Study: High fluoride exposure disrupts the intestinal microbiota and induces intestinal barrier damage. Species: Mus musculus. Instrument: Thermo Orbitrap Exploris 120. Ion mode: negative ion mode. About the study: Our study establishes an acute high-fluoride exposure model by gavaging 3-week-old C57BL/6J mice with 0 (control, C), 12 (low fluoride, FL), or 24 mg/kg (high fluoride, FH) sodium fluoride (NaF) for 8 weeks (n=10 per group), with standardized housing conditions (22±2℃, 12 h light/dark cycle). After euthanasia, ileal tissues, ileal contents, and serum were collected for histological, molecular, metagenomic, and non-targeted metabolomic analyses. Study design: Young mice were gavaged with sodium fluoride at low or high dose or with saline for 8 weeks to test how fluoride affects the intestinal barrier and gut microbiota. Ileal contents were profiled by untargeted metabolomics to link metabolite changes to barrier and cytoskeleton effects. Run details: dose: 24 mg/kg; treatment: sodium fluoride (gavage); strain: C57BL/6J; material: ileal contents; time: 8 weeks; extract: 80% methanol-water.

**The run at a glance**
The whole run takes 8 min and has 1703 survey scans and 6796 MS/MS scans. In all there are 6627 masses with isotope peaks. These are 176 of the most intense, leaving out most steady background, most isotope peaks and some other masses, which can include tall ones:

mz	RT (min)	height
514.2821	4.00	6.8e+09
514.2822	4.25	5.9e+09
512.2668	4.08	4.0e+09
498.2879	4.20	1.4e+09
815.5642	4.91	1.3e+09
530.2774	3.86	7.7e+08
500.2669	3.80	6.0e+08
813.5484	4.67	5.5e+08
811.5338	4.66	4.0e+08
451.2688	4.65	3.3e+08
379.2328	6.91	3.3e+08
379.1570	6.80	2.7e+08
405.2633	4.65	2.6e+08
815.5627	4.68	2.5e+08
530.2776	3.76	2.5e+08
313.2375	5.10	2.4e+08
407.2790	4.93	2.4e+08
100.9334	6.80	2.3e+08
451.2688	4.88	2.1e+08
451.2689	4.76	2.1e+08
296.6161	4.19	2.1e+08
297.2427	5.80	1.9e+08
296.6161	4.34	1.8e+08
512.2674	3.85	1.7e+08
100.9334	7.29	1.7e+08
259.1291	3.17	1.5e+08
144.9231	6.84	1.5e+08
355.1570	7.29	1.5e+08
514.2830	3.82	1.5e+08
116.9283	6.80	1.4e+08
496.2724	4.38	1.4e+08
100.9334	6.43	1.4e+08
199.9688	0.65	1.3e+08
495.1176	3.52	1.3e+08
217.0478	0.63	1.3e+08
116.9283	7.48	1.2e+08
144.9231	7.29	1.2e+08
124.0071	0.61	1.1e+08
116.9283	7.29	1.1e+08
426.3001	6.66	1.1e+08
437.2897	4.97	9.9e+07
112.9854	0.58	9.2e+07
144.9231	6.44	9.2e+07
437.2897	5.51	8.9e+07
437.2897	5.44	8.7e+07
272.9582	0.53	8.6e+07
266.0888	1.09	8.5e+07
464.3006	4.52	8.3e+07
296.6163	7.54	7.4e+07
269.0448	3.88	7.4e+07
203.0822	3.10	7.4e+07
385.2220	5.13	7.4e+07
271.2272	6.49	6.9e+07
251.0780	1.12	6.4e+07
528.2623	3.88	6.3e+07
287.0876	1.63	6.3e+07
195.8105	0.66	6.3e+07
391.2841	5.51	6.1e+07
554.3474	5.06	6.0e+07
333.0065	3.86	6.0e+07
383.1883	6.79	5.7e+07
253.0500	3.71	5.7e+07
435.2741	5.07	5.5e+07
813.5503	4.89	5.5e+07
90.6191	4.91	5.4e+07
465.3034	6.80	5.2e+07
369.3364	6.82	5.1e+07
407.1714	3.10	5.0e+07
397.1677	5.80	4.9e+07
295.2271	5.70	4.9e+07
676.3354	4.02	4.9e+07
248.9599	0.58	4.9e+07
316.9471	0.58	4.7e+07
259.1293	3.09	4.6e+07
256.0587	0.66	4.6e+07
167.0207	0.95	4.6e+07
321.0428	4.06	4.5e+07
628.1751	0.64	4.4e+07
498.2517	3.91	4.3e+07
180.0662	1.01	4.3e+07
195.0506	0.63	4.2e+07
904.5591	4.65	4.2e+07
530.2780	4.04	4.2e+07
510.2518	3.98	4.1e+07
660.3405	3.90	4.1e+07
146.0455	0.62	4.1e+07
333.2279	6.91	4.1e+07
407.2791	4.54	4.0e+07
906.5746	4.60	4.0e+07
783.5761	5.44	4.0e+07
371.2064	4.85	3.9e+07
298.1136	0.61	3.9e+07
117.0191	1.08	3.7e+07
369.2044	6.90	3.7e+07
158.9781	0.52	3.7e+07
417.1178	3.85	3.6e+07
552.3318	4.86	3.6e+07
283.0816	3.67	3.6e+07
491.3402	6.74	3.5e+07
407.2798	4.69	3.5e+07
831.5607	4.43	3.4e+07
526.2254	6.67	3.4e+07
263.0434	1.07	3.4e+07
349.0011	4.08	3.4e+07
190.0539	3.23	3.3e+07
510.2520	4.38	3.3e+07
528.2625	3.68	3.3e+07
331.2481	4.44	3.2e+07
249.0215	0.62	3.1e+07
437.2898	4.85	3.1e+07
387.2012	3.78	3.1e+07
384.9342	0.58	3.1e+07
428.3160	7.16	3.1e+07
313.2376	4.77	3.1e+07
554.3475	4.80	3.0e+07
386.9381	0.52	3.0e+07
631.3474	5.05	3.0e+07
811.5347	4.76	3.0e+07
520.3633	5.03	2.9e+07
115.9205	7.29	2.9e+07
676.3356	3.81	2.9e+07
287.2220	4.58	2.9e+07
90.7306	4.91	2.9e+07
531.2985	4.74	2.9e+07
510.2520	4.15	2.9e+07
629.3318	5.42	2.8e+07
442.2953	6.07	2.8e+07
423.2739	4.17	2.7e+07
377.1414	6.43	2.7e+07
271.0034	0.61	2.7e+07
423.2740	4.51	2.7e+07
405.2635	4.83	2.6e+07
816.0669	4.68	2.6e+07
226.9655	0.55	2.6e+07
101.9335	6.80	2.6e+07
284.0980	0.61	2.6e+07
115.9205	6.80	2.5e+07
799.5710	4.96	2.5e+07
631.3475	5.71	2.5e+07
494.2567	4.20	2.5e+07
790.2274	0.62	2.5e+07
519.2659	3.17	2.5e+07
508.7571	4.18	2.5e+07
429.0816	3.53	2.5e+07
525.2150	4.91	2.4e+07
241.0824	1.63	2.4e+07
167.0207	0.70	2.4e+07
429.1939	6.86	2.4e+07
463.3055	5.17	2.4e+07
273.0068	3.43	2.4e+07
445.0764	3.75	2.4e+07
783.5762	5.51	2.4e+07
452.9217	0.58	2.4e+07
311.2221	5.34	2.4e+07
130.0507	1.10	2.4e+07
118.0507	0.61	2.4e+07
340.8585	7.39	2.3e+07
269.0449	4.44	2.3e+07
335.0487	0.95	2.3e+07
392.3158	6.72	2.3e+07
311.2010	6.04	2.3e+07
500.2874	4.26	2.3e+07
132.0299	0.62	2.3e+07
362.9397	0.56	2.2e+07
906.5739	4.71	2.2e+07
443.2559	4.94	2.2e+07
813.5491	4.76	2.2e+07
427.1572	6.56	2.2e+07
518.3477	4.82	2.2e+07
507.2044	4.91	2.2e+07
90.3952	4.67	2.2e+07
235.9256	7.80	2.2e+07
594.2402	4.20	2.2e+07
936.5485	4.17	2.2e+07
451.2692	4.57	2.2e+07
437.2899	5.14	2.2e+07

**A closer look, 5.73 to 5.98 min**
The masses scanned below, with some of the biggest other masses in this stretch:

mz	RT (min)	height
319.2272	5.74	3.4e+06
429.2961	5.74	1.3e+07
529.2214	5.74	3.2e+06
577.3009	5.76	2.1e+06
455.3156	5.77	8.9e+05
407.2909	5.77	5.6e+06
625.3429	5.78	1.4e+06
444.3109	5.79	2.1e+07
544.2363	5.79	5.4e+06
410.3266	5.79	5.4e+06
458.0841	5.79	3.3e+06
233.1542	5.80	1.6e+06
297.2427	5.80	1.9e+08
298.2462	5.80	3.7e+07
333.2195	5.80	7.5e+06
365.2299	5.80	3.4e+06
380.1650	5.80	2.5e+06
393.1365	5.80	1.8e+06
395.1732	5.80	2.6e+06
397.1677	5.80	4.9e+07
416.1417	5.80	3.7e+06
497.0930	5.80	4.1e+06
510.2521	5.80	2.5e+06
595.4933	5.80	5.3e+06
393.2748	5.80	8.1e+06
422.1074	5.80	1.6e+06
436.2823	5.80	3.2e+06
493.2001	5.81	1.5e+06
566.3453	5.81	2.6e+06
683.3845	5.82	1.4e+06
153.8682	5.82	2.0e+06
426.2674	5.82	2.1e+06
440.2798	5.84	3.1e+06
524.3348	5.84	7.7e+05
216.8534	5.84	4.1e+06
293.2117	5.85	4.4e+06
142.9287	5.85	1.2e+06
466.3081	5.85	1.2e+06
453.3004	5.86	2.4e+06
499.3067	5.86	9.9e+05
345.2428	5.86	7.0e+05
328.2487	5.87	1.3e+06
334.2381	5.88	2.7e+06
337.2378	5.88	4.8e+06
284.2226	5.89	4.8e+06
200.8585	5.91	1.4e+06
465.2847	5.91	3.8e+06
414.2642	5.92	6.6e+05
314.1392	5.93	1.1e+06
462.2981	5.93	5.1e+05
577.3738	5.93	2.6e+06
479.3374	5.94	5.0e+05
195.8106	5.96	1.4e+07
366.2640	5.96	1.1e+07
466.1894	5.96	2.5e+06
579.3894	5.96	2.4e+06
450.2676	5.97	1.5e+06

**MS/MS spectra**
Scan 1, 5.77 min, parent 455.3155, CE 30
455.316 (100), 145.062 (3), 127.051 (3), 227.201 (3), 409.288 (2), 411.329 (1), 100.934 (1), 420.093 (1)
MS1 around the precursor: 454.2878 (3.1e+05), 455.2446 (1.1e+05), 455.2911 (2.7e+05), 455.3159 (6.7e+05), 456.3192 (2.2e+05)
The ion is C29H43O4-. Possibly formed in the source.

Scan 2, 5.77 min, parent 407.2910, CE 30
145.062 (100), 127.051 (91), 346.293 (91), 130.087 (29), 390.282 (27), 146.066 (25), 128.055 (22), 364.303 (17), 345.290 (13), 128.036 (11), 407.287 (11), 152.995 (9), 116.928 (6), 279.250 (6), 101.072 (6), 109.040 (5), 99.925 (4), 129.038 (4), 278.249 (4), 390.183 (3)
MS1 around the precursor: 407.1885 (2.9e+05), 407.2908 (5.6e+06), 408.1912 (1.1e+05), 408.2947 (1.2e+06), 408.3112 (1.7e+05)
Tentatively the lipid FA 18:2 amide of glutamine (C23H40N2O4, [M-H]-).
Peak assignments:
- 407.287: C23H39N2O4- precursor
- 345.290: C22H37N2O- (loss of CH2O3)
- 145.062: C5H9N2O3-
- 130.087: C6H12NO2-
- 127.051: C5H7N2O2-
- 109.040: C5H5N2O-
- 101.072: C4H9N2O-

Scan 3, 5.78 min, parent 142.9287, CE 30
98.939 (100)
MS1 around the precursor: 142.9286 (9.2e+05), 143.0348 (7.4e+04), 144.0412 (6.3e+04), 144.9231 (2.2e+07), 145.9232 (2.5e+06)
Likely inorganic or metal-containing ion.

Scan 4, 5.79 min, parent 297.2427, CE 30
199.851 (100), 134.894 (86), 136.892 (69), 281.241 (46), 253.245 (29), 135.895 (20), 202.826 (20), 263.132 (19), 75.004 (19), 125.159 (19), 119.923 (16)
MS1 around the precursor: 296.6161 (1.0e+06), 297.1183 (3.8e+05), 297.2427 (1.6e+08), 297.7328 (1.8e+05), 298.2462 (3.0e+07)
The ion is C18H33O3-. This scan alone may not settle the call. Some main peaks are unassigned, so the spectrum may be mixed.

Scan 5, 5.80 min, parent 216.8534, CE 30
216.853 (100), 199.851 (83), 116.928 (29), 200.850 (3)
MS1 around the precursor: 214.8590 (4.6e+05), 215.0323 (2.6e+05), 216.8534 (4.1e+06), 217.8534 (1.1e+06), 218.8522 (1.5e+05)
Likely inorganic or metal-containing ion.

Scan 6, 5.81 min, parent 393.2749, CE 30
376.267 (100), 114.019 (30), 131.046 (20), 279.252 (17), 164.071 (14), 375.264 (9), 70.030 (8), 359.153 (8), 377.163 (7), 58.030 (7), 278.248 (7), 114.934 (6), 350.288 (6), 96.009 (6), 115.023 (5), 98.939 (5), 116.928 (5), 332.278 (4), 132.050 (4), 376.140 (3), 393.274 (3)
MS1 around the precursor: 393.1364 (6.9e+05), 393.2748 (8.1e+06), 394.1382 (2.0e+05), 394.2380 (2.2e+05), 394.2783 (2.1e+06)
Ion C22H37N2O4-, likely [M-H]- of C22H38N2O4; structure open. Some main peaks are unassigned, so the spectrum may be mixed.

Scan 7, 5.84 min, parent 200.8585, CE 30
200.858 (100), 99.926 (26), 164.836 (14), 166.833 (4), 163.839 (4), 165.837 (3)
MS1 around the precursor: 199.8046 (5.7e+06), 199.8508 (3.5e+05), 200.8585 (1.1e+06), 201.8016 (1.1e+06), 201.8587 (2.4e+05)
Likely inorganic or metal-containing ion.

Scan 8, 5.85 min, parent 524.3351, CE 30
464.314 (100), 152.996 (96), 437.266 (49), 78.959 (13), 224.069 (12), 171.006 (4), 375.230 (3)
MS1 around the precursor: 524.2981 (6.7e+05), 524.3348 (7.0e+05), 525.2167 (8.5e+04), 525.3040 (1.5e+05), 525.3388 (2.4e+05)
Ion C25H51NO8P-, likely [M+HCOO]- of C24H50NO6P; structure open. The spectrum may be mixed.
Peak assignments:
- 464.314: C23H47NO6P- (loss of C2H4O2)
- 437.266: C21H42O7P- (loss of C4H9NO)
- 224.069: C7H15NO5P-
- 152.996: C3H6O5P-
- 78.959: O3P-

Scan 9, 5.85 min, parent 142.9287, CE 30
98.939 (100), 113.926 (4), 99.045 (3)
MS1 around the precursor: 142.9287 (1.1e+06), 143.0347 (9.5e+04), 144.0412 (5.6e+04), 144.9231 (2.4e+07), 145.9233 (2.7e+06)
Likely inorganic or metal-containing ion.

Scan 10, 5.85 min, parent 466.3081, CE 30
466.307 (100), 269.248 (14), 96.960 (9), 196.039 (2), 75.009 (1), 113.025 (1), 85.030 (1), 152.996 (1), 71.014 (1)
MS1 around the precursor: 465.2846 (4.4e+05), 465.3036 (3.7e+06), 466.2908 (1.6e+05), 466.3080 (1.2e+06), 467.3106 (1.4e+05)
Tentative composition C27H45O4S-. What was isolated is the M+1 isotope of that ion.

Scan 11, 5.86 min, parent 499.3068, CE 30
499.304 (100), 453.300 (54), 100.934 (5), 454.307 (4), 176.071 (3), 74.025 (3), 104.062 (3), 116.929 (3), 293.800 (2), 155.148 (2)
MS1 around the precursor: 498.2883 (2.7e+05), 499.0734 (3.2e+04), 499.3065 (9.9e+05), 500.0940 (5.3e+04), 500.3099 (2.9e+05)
Tentative composition C30H43O6-.
Peak assignments:
- 499.304: C30H43O6- precursor
- 453.300: C29H41O4- (loss of CH2O2)

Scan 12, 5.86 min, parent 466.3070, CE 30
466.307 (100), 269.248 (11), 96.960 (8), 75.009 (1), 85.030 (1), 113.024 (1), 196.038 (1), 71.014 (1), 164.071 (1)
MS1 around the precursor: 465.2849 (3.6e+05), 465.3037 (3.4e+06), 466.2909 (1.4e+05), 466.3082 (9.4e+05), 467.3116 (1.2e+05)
Ion C27H45O4S-, likely [M-H]- of C27H46O4S; structure open. What was isolated is the M+1 isotope of that ion.

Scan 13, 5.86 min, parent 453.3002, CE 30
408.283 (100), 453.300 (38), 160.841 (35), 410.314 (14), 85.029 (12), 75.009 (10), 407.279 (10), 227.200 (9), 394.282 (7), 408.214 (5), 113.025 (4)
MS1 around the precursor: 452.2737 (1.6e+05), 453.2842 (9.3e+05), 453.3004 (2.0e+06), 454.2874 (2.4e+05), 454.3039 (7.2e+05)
Tentative composition C29H41O4-. This scan alone may not settle the call. Some main peaks are unassigned, so the spectrum may be mixed.

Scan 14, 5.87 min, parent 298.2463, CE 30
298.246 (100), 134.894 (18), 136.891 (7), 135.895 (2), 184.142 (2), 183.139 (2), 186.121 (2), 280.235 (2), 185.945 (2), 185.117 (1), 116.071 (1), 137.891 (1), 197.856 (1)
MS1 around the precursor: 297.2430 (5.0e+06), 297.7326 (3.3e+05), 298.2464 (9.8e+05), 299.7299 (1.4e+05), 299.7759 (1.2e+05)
The ion is C18H33O3-. What was isolated is the M+1 isotope of that ion.

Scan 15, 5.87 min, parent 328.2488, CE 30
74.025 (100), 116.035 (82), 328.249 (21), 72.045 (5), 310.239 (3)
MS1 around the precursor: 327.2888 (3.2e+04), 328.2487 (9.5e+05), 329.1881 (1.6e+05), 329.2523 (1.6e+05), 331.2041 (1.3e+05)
Likely 3-hydroxyhexadecanoyl glycine, CCCCCCCCCCCCCC(O)CC(=O)NCC(=O)O or a close isomer (C18H35NO4, [M-H]-).
Peak assignments:
- 328.249: C18H34NO4- precursor
- 116.035: C4H6NO3-
- 74.025: C2H4NO2-
- 72.045: C3H6NO-

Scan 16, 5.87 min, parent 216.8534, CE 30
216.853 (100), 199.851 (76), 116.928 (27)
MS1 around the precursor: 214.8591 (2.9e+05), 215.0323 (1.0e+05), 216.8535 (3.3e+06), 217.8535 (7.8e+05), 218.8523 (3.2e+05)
Likely inorganic or metal-containing ion.

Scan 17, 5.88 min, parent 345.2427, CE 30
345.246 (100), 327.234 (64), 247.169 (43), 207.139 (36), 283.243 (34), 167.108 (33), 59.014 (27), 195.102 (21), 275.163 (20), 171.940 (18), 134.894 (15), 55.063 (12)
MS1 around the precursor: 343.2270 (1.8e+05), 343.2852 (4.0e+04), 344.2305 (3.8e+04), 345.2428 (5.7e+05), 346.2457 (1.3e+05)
Unknown.

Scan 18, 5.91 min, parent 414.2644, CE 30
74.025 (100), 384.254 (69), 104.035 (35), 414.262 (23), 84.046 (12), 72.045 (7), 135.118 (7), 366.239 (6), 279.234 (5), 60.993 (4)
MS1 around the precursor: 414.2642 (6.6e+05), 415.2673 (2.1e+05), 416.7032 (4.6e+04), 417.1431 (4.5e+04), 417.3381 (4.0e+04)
Probably FA 22:6 amide of serine, C25H37NO4, as [M-H]-.
Peak assignments:
- 414.262: C25H36NO4- precursor
- 384.254: C24H34NO3- (loss of CH2O)
- 135.118: C10H15-
- 104.035: C3H6NO3-
- 84.046: C4H6NO-
- 74.025: C2H4NO2-
- 72.045: C3H6NO-
- 60.993: CHO3-

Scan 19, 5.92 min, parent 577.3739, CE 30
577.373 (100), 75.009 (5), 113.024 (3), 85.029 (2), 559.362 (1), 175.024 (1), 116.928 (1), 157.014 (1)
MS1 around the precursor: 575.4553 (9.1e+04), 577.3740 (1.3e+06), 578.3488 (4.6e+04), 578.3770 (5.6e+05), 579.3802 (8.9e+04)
Ion C33H53O8-, likely [M-H]- of C33H54O8; structure open.
Peak assignments:
- 577.373: C33H53O8- precursor
- 559.362: C33H51O7- (loss of H2O)
- 175.024: C6H7O6-
- 157.014: C6H5O5-
- 113.024: C5H5O3-
- 85.029: C4H5O2-
- 75.009: C2H3O3-
Ranked candidates for C33H54O8 [M-H]-:
- CC(C)CC(=O)CC(C)C1CCC2C3CCC4CC(OC5OC(C(=O)O)C(O)C(O)C5O)CCC4(C)C3CCC12C, p=5%
- CC(CCCC(C)(C)O)C1CCC2C3CC=C4CC(OC5OC(C(=O)O)C(O)C(O)C5O)CCC4(C)C3CCC12C (in silico), p=5%
- something else, p=90%

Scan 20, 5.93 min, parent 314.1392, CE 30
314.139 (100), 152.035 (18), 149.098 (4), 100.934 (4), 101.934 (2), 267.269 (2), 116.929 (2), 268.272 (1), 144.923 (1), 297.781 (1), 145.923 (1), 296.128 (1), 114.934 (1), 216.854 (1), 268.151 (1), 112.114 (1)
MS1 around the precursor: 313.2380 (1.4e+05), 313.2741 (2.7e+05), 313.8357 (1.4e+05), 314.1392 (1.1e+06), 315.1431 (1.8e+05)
Ion C18H20NO4-, likely [M-H]- of C18H21NO4; structure open.
Peak assignments:
- 314.139: C18H20NO4- precursor
- 296.128: C18H18NO3- (loss of H2O)
- 152.035: C7H6NO3-
- 149.098: C10H13O-
Ranked candidates for C18H21NO4 [M-H]-:
- Cc1cc([N+](=O)[O-])cc(Cc2cc(C(C)(C)C)ccc2O)c1O (in silico), p=12%
- something else, p=88%

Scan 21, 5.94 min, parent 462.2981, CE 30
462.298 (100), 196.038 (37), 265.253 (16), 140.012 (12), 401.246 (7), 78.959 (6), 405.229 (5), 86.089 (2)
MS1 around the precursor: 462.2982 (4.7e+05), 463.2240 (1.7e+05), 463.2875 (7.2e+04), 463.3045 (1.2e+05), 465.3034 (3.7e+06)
The ion is C23H45NO6P-.
Peak assignments:
- 462.298: C23H45NO6P- precursor
- 401.246: C21H38O5P- (loss of C2H7NO)
- 265.253: C18H33O-
- 196.038: C5H11NO5P-
- 140.012: C2H7NO4P-
- 78.959: O3P-

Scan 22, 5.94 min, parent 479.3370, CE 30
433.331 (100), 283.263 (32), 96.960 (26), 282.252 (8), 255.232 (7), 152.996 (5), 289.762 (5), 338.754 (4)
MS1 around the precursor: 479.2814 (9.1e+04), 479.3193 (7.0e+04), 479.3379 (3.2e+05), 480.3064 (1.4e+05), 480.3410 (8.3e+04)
Tentative composition C28H47O6-.
Peak assignments:
- 433.331: C27H45O4- (loss of CH2O2)
- 283.263: C18H35O2-
- 255.232: C16H31O2-

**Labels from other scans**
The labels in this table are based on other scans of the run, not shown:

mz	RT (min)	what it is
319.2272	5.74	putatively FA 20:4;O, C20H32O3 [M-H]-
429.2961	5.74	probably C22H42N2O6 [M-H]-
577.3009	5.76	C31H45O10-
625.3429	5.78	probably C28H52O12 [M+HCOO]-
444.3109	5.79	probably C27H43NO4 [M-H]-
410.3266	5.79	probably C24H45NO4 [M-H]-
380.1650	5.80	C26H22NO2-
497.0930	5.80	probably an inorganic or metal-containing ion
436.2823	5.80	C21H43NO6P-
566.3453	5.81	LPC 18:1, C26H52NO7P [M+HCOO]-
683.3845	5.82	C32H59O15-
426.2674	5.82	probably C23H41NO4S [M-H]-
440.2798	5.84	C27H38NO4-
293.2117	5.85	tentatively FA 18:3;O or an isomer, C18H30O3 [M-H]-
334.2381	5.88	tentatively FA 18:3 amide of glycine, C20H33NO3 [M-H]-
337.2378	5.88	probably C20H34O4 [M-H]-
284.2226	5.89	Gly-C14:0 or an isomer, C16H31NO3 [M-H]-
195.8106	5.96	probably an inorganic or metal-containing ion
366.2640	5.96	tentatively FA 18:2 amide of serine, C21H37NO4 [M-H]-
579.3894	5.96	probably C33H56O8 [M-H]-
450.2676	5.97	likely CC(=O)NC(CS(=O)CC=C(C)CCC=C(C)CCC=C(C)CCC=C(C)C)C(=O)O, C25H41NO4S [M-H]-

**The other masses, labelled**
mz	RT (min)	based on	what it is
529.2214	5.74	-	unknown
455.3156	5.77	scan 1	probably C29H43O4-
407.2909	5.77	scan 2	tentatively FA 18:2 amide of glutamine, C23H40N2O4 [M-H]-
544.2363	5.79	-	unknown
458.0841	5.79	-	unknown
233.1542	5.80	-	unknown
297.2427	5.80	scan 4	probably C18H33O3- (the spectrum may be mixed), which with 333.2195, 365.2299 and 595.4933 fits [M-H]- of C18H34O3
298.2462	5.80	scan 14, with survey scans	probably an isotope peak of 297.2427
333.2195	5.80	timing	probably [M+Cl]- of the molecule that gives 297.2427 (C18H34O3)
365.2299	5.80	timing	probably [M-H+HCOONa]- of the molecule that gives 297.2427 (C18H34O3)
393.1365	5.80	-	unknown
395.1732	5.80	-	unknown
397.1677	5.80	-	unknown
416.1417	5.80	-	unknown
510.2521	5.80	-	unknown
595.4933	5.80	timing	probably [2M-H]- of the molecule that gives 297.2427 (C18H34O3)
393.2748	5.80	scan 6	probably C22H38N2O4 [M-H]- (the spectrum may be mixed)
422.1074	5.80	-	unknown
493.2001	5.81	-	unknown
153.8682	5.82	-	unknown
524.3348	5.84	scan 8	probably C24H50NO6P [M+HCOO]- (the spectrum may be mixed)
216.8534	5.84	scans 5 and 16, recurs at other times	probably an inorganic or metal-containing ion (perhaps background, or a peak's tail)
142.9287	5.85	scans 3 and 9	probably an inorganic or metal-containing ion
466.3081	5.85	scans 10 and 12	perhaps an isotope peak of C27H45O4S-
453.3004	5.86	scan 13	tentatively C29H41O4- (the spectrum may be mixed)
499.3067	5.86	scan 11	tentatively C30H43O6-
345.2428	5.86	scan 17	unknown
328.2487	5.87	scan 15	likely 3-hydroxyhexadecanoyl glycine or an isomer, C18H35NO4 [M-H]-
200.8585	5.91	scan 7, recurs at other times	probably an inorganic or metal-containing ion (perhaps background, or a peak's tail)
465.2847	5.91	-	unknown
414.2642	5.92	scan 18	likely FA 22:6 amide of serine, C25H37NO4 [M-H]-
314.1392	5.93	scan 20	probably C18H21NO4 [M-H]-
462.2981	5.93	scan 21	C23H45NO6P-
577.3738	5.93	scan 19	probably C33H54O8 [M-H]-
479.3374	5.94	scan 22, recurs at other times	tentatively C28H47O6- (perhaps background, or a peak's tail)
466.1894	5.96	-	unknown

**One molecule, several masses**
- At 5.80 min, 4 masses probably come from one molecule, C18H34O3: 297.2427 [M-H]-, 333.2195 [M+Cl]-, 365.2299 [M-H+HCOONa]- and 595.4933 [2M-H]-.